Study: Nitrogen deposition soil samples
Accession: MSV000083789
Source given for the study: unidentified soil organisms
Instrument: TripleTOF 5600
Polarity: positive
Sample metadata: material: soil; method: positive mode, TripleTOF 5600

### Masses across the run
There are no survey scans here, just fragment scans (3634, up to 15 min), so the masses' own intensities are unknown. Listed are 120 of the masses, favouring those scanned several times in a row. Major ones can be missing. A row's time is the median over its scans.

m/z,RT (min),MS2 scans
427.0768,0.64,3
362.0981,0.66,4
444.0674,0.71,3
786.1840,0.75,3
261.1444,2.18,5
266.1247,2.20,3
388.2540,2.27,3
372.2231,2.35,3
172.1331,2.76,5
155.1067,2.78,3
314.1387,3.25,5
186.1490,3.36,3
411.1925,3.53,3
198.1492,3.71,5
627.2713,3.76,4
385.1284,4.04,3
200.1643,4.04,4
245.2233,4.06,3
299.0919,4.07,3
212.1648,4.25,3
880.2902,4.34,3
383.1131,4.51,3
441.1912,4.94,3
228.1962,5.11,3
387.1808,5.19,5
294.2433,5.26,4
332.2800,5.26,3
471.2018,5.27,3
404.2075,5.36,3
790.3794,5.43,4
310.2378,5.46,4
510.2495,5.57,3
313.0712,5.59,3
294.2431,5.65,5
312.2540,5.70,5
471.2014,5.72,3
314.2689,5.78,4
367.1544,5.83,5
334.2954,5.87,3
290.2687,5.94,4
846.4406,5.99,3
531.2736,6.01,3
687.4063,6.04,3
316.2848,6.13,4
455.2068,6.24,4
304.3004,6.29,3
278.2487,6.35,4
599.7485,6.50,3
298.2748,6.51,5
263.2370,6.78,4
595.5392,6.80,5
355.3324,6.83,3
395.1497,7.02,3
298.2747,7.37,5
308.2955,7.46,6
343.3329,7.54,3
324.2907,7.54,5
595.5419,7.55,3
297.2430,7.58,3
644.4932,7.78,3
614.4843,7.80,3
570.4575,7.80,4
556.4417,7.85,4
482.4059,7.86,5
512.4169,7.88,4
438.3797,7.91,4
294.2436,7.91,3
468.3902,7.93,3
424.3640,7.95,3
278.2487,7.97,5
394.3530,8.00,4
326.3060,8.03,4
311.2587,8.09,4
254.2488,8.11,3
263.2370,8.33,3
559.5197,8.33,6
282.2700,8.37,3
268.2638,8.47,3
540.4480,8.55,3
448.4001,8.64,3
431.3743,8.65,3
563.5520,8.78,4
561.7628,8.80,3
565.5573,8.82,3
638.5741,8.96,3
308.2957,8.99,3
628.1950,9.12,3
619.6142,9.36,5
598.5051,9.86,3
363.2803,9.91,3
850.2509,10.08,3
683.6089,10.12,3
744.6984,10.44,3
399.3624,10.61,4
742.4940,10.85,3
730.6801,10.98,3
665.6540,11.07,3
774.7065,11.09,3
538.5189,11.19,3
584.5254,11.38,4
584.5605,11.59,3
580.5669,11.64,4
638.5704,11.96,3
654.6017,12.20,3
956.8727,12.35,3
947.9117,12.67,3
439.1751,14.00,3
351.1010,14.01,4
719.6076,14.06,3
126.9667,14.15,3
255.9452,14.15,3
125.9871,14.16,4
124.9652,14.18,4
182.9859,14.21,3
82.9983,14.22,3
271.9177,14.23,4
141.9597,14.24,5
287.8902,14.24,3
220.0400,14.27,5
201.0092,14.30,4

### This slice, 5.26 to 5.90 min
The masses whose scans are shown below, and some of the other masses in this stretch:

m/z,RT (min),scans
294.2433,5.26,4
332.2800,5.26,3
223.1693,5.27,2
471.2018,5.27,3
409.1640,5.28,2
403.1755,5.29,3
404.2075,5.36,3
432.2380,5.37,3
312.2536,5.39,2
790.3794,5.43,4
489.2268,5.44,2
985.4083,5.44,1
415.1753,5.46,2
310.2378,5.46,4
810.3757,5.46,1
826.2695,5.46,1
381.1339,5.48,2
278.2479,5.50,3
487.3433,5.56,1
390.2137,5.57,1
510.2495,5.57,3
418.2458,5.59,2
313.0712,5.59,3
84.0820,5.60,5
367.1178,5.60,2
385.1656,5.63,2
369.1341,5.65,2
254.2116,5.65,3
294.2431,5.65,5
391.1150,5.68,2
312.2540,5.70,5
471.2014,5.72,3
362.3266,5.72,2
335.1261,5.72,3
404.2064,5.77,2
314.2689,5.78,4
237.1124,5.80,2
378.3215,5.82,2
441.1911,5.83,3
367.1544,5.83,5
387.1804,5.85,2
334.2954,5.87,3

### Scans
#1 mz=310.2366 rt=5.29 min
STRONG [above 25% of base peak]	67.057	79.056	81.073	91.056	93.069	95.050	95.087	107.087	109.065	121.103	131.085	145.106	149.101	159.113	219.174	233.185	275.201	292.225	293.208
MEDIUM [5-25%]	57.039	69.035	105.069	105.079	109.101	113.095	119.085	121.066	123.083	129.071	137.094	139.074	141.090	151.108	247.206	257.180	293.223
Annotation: Ion formula probably C18H32NO3+.

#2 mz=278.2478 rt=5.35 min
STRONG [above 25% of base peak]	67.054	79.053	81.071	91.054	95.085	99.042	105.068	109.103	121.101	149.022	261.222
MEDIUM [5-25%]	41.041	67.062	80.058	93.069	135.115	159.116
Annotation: Composition C18H32NO+; not identified further. (p = 0.98).
Annotated peaks: m/z 67.054 C5H7+; m/z 81.071 C6H9+; m/z 91.054 C7H7+; m/z 93.069 C7H9+; m/z 95.085 C7H11+; m/z 109.103 C8H13+; m/z 121.101 C9H13+; m/z 261.222 C18H29O+

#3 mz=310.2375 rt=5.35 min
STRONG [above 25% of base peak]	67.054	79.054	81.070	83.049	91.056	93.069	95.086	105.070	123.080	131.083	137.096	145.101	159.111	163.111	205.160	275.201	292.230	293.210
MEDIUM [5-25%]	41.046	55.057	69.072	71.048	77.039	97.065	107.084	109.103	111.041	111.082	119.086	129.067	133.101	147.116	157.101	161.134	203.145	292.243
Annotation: Composition C18H32NO3+; not identified further. (p = 0.99).
Annotated peaks: m/z 67.054 C5H7+; m/z 77.039 C6H5+; m/z 79.054 C6H7+; m/z 81.070 C6H9+; m/z 83.049 C5H7O+; m/z 91.056 C7H7+; m/z 93.069 C7H9+; m/z 95.086 C7H11+; m/z 97.065 C6H9O+; m/z 105.070 C8H9+; m/z 111.082 C7H11O+; m/z 119.086 C9H11+; m/z 123.080 C8H11O+; m/z 133.101 C10H13+; m/z 137.096 C9H13O+; m/z 145.101 C11H13+; m/z 147.116 C11H15+; m/z 157.101 C12H13+; m/z 161.134 C12H17+; m/z 163.111 C11H15O+; m/z 205.160 C14H21O+; m/z 275.201 C18H27O2+; m/z 292.230 C18H30NO2+; m/z 293.210 C18H29O3+

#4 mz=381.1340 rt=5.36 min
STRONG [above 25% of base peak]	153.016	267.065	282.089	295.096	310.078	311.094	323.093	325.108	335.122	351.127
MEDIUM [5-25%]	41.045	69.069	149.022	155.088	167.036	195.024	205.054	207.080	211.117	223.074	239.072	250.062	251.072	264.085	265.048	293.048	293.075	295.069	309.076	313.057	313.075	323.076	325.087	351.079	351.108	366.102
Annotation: Ion formula probably C22H21O6+. (p = 0.57).
Possible structures for C22H20O6 [M+H]+ (probability): C=CCOC(=O)COc1ccc2c(=O)c(-c3ccccc3OC)c(C)oc2c1: 0.15; C=CCOC(=O)COc1ccc2c(C)c(-c3ccc(OC)cc3)c(=O)oc2c1: 0.04; C=CCOC(=O)COc1ccc2oc(=O)c(-c3ccc(OC)cc3)c(C)c2c1: 0.03; not listed: 0.78
Annotated peaks: m/z 69.069 C5H9+; m/z 149.022 C8H5O3+; m/z 207.080 C15H11O+; m/z 223.074 C15H11O2+; m/z 239.072 C15H11O3+; m/z 251.072 C16H11O3+; m/z 265.048 C16H9O4+; m/z 267.065 C16H11O4+; m/z 295.096 C18H15O4+; m/z 309.076 C18H13O5+; m/z 311.094 C18H15O5+; m/z 323.093 C19H15O5+; m/z 325.108 C19H17O5+

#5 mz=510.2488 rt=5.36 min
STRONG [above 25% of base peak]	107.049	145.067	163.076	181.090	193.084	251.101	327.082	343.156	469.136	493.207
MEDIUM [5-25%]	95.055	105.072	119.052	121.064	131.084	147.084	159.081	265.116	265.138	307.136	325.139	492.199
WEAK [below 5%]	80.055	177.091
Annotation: Ion formula probably C29H36NO7+. A better scan would help confirm this. (p = 0.83).
Annotated peaks: m/z 107.049 C7H7O+; m/z 121.064 C8H9O+; m/z 159.081 C11H11O+; m/z 163.076 C10H11O2+; m/z 177.091 C11H13O2+; m/z 193.084 C11H13O3+; m/z 307.136 C20H19O3+; m/z 343.156 C20H23O5+

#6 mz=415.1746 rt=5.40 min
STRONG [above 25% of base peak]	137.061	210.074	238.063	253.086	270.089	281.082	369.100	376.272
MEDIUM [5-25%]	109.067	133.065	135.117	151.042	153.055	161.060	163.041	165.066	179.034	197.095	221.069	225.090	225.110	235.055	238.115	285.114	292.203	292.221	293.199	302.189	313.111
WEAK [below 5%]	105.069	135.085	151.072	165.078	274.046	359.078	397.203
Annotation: Likely formula C23H26O7 ([M+H]+, ion C23H27O7+). A better scan would help confirm this. (p = 0.78).
Annotated peaks: m/z 109.067 C7H9O+; m/z 133.065 C9H9O+; m/z 135.117 C10H15+; m/z 137.061 C8H9O2+; m/z 153.055 C8H9O3+; m/z 161.060 C10H9O2+; m/z 163.041 C9H7O3+; m/z 179.034 C9H7O4+; m/z 197.095 C14H13O+; m/z 225.090 C15H13O2+; m/z 253.086 C16H13O3+; m/z 281.082 C17H13O4+; m/z 285.114 C17H17O4+

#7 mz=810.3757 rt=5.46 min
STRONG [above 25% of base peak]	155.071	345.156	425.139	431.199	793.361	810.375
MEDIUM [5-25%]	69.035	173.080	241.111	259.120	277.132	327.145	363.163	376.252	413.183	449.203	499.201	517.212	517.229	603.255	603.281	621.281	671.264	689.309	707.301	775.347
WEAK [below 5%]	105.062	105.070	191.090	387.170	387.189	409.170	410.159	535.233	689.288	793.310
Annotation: Composition C36H60NO19+; not identified further. (p = 0.90).
Annotated peaks: m/z 105.070 C8H9+; m/z 155.071 C8H11O3+; m/z 173.080 C8H13O4+; m/z 259.120 C12H19O6+; m/z 327.145 C16H23O7+; m/z 345.156 C16H25O8+; m/z 363.163 C16H27O9+; m/z 376.252 C22H34NO4+; m/z 413.183 C20H29O9+; m/z 425.139 C27H21O5+; m/z 431.199 C31H27O2+; m/z 449.203 C20H33O11+; m/z 499.201 C20H35O14+; m/z 517.212 C20H37O15+; m/z 517.229 C24H37O12+; m/z 603.255 C24H43O17+; m/z 621.281 C28H45O15+; m/z 689.309 C32H49O16+; m/z 775.347 C36H55O18+; m/z 810.375 C36H60NO19+ precursor

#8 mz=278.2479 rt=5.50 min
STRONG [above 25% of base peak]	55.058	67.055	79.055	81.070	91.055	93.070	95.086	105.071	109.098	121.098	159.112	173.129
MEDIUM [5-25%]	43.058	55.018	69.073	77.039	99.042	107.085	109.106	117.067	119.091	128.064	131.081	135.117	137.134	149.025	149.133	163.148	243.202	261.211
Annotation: Composition C18H32NO+; not identified further. (p = 0.98).
Annotated peaks: m/z 55.018 C3H3O+; m/z 67.055 C5H7+; m/z 77.039 C6H5+; m/z 79.055 C6H7+; m/z 81.070 C6H9+; m/z 91.055 C7H7+; m/z 93.070 C7H9+; m/z 95.086 C7H11+; m/z 105.071 C8H9+; m/z 107.085 C8H11+; m/z 135.117 C10H15+; m/z 137.134 C10H17+; m/z 149.133 C11H17+; m/z 163.148 C12H19+

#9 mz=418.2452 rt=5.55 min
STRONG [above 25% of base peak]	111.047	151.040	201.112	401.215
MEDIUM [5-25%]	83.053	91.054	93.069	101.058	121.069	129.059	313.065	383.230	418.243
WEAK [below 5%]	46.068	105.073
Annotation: Composition C20H36NO8+; not identified further. (p = 1.00).
Annotated peaks: m/z 91.054 C7H7+; m/z 93.069 C7H9+; m/z 151.040 C8H7O3+; m/z 201.112 C10H17O4+; m/z 401.215 C20H33O8+; m/z 418.243 C20H36NO8+ precursor

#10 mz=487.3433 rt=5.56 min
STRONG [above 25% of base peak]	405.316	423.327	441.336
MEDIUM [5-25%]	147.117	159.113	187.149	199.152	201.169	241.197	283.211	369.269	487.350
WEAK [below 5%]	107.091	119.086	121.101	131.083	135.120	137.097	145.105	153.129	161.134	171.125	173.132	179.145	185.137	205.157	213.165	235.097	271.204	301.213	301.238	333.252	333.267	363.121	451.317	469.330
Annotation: Likely formula C30H46O5 ([M+H]+, ion C30H47O5+). (p = 0.92).
Annotated peaks: m/z 119.086 C9H11+; m/z 147.117 C11H15+; m/z 173.132 C13H17+; m/z 187.149 C14H19+; m/z 213.165 C16H21+; m/z 235.097 C13H15O4+; m/z 241.197 C18H25+; m/z 271.204 C19H27O+; m/z 405.316 C29H41O+; m/z 423.327 C29H43O2+; m/z 441.336 C29H45O3+; m/z 469.330 C30H45O4+

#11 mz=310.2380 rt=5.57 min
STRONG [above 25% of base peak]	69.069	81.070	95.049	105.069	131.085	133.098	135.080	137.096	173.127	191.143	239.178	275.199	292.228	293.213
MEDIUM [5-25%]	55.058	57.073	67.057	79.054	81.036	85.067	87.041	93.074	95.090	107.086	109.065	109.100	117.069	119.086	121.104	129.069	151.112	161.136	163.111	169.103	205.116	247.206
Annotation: Composition C18H32NO3+; not identified further. (p = 0.99).
Annotated peaks: m/z 69.069 C5H9+; m/z 79.054 C6H7+; m/z 81.070 C6H9+; m/z 95.049 C6H7O+; m/z 105.069 C8H9+; m/z 107.086 C8H11+; m/z 109.065 C7H9O+; m/z 117.069 C9H9+; m/z 119.086 C9H11+; m/z 129.069 C10H9+; m/z 131.085 C10H11+; m/z 135.080 C9H11O+; m/z 137.096 C9H13O+; m/z 151.112 C10H15O+; m/z 163.111 C11H15O+; m/z 191.143 C13H19O+; m/z 239.178 C18H23+; m/z 247.206 C17H27O+; m/z 275.199 C18H27O2+; m/z 292.228 C18H30NO2+; m/z 293.213 C18H29O3+

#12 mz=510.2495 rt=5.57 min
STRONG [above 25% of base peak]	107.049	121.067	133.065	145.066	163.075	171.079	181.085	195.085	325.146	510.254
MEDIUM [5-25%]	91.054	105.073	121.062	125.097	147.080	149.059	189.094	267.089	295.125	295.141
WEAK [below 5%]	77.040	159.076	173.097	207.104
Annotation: Composition C29H36NO7+; not identified further. (p = 0.98). Class: Benzene and substituted derivatives.
Annotated peaks: m/z 91.054 C7H7+; m/z 107.049 C7H7O+; m/z 125.097 C8H13O+; m/z 133.065 C9H9O+; m/z 145.066 C10H9O+; m/z 147.080 C10H11O+; m/z 149.059 C9H9O2+; m/z 163.075 C10H11O2+; m/z 173.097 C12H13O+; m/z 181.085 C10H13O3+; m/z 195.085 C7H15O6+; m/z 207.104 C12H15O3+; m/z 325.146 C20H21O4+; m/z 510.254 C29H36NO7+ precursor

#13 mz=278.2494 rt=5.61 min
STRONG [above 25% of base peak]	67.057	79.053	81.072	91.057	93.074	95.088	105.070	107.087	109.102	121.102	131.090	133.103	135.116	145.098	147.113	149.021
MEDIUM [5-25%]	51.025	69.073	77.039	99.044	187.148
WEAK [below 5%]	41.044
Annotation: Ion formula probably C18H32NO+. A better scan would help confirm this. Much of the strong signal is not assigned to this ion.

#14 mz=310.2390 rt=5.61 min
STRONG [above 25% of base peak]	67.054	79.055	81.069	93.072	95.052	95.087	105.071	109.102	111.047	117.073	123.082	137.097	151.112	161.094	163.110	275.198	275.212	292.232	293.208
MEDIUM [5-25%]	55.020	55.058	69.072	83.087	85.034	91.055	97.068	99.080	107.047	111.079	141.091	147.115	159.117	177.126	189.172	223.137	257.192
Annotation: Ion formula probably C18H32NO3+.

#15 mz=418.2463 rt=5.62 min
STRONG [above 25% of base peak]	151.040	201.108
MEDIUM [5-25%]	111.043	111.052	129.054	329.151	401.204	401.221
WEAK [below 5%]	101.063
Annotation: Likely (AA-BD)2 cylic, O=C1CCCCC(=O)OCCCCOC(=O)CCCCC(=O)OCCCCO1 or a close isomer (C20H32O8, [M+NH4]+). A better scan would help confirm this. (p = 0.74).
Possible structures for C20H32O8 [M+NH4]+ (probability): (AA-BD)2 cylic, O=C1CCCCC(=O)OCCCCOC(=O)CCCCC(=O)OCCCCO1: 0.34; not listed: 0.66
Annotated peaks: m/z 111.043 C6H7O2+; m/z 129.054 C6H9O3+; m/z 151.040 C8H7O3+; m/z 401.221 C20H33O8+

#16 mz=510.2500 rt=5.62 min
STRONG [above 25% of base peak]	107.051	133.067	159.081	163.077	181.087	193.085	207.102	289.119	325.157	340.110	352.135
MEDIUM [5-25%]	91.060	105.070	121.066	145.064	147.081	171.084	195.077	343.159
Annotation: Composition C29H36NO7+; not identified further. A better scan would help confirm this.

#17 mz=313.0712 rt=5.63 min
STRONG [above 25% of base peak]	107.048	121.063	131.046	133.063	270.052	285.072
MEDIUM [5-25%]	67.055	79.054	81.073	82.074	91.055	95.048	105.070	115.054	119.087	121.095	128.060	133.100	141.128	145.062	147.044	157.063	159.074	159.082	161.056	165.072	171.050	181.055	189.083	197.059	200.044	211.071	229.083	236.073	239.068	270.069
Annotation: Ion formula probably C17H13O6+. A better scan would help confirm this.

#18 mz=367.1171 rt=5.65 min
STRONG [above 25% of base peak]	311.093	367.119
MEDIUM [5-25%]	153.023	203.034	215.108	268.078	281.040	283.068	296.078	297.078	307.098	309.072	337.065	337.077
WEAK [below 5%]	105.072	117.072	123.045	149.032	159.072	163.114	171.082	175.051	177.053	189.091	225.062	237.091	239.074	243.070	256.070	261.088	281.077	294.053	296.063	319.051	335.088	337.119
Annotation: Composition C21H19O6+; not identified further. Possibly formed in the source.

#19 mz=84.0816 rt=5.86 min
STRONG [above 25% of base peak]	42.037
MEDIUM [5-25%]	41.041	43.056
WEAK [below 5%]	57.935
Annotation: Ion formula probably C5H10N+. Another ion of the same compound would help confirm this. Much of the strong signal is not assigned to this ion.

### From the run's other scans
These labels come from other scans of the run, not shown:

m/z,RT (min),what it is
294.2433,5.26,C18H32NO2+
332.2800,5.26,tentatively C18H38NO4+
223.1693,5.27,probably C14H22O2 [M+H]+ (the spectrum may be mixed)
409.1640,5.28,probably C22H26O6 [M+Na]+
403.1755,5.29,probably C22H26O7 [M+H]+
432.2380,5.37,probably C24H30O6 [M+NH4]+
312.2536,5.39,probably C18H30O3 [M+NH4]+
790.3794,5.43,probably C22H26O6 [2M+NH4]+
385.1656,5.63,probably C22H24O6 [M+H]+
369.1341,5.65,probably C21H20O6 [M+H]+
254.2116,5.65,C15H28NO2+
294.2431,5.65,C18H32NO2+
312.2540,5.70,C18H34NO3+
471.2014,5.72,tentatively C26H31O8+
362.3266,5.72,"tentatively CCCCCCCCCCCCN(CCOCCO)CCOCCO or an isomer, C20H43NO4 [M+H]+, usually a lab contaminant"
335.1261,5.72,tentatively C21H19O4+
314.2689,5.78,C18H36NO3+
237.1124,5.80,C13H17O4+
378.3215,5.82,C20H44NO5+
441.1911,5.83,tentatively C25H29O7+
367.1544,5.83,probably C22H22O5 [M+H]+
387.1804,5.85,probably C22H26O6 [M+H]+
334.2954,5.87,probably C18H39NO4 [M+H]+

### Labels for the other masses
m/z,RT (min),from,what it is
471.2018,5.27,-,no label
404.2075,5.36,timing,probably [M+NH4]+ of the molecule that gives 790.3794 (C22H26O6)
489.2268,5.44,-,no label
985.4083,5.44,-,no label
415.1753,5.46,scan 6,probably C23H26O7 [M+H]+
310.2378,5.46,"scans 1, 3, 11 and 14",tentatively C18H32NO3+
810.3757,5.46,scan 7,C36H60NO19+
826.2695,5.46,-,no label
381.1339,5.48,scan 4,tentatively C22H21O6+
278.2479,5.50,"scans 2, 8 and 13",C18H32NO+
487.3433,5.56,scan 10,probably C30H46O5 [M+H]+
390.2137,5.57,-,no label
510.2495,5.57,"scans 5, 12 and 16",tentatively C29H36NO7+
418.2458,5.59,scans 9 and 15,"likely (AA-BD)2 cylic or an isomer, C20H32O8 [M+NH4]+, usually a lab contaminant"
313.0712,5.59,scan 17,tentatively C17H13O6+
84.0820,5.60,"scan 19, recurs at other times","tentatively C5H10N+ (the spectrum may be mixed) (perhaps background, or a peak's tail)"
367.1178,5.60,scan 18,probably C21H19O6+
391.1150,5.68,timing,probably [M+Na]+ of the molecule that gives 369.1341 (C21H20O6)
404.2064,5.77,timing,probably [M+NH4]+ of the molecule that gives 387.1804 (C22H26O6)

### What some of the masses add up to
- At 5.43 min, 2 masses probably come from one molecule, C22H26O6: 790.3794 [2M+NH4]+ and 404.2075 [M+NH4]+.
- At 5.65 min, 2 masses probably come from one molecule, C21H20O6: 369.1341 [M+H]+ and 391.1150 [M+Na]+.
- At 5.85 min, 2 masses probably come from one molecule, C22H26O6: 387.1804 [M+H]+ and 404.2064 [M+NH4]+.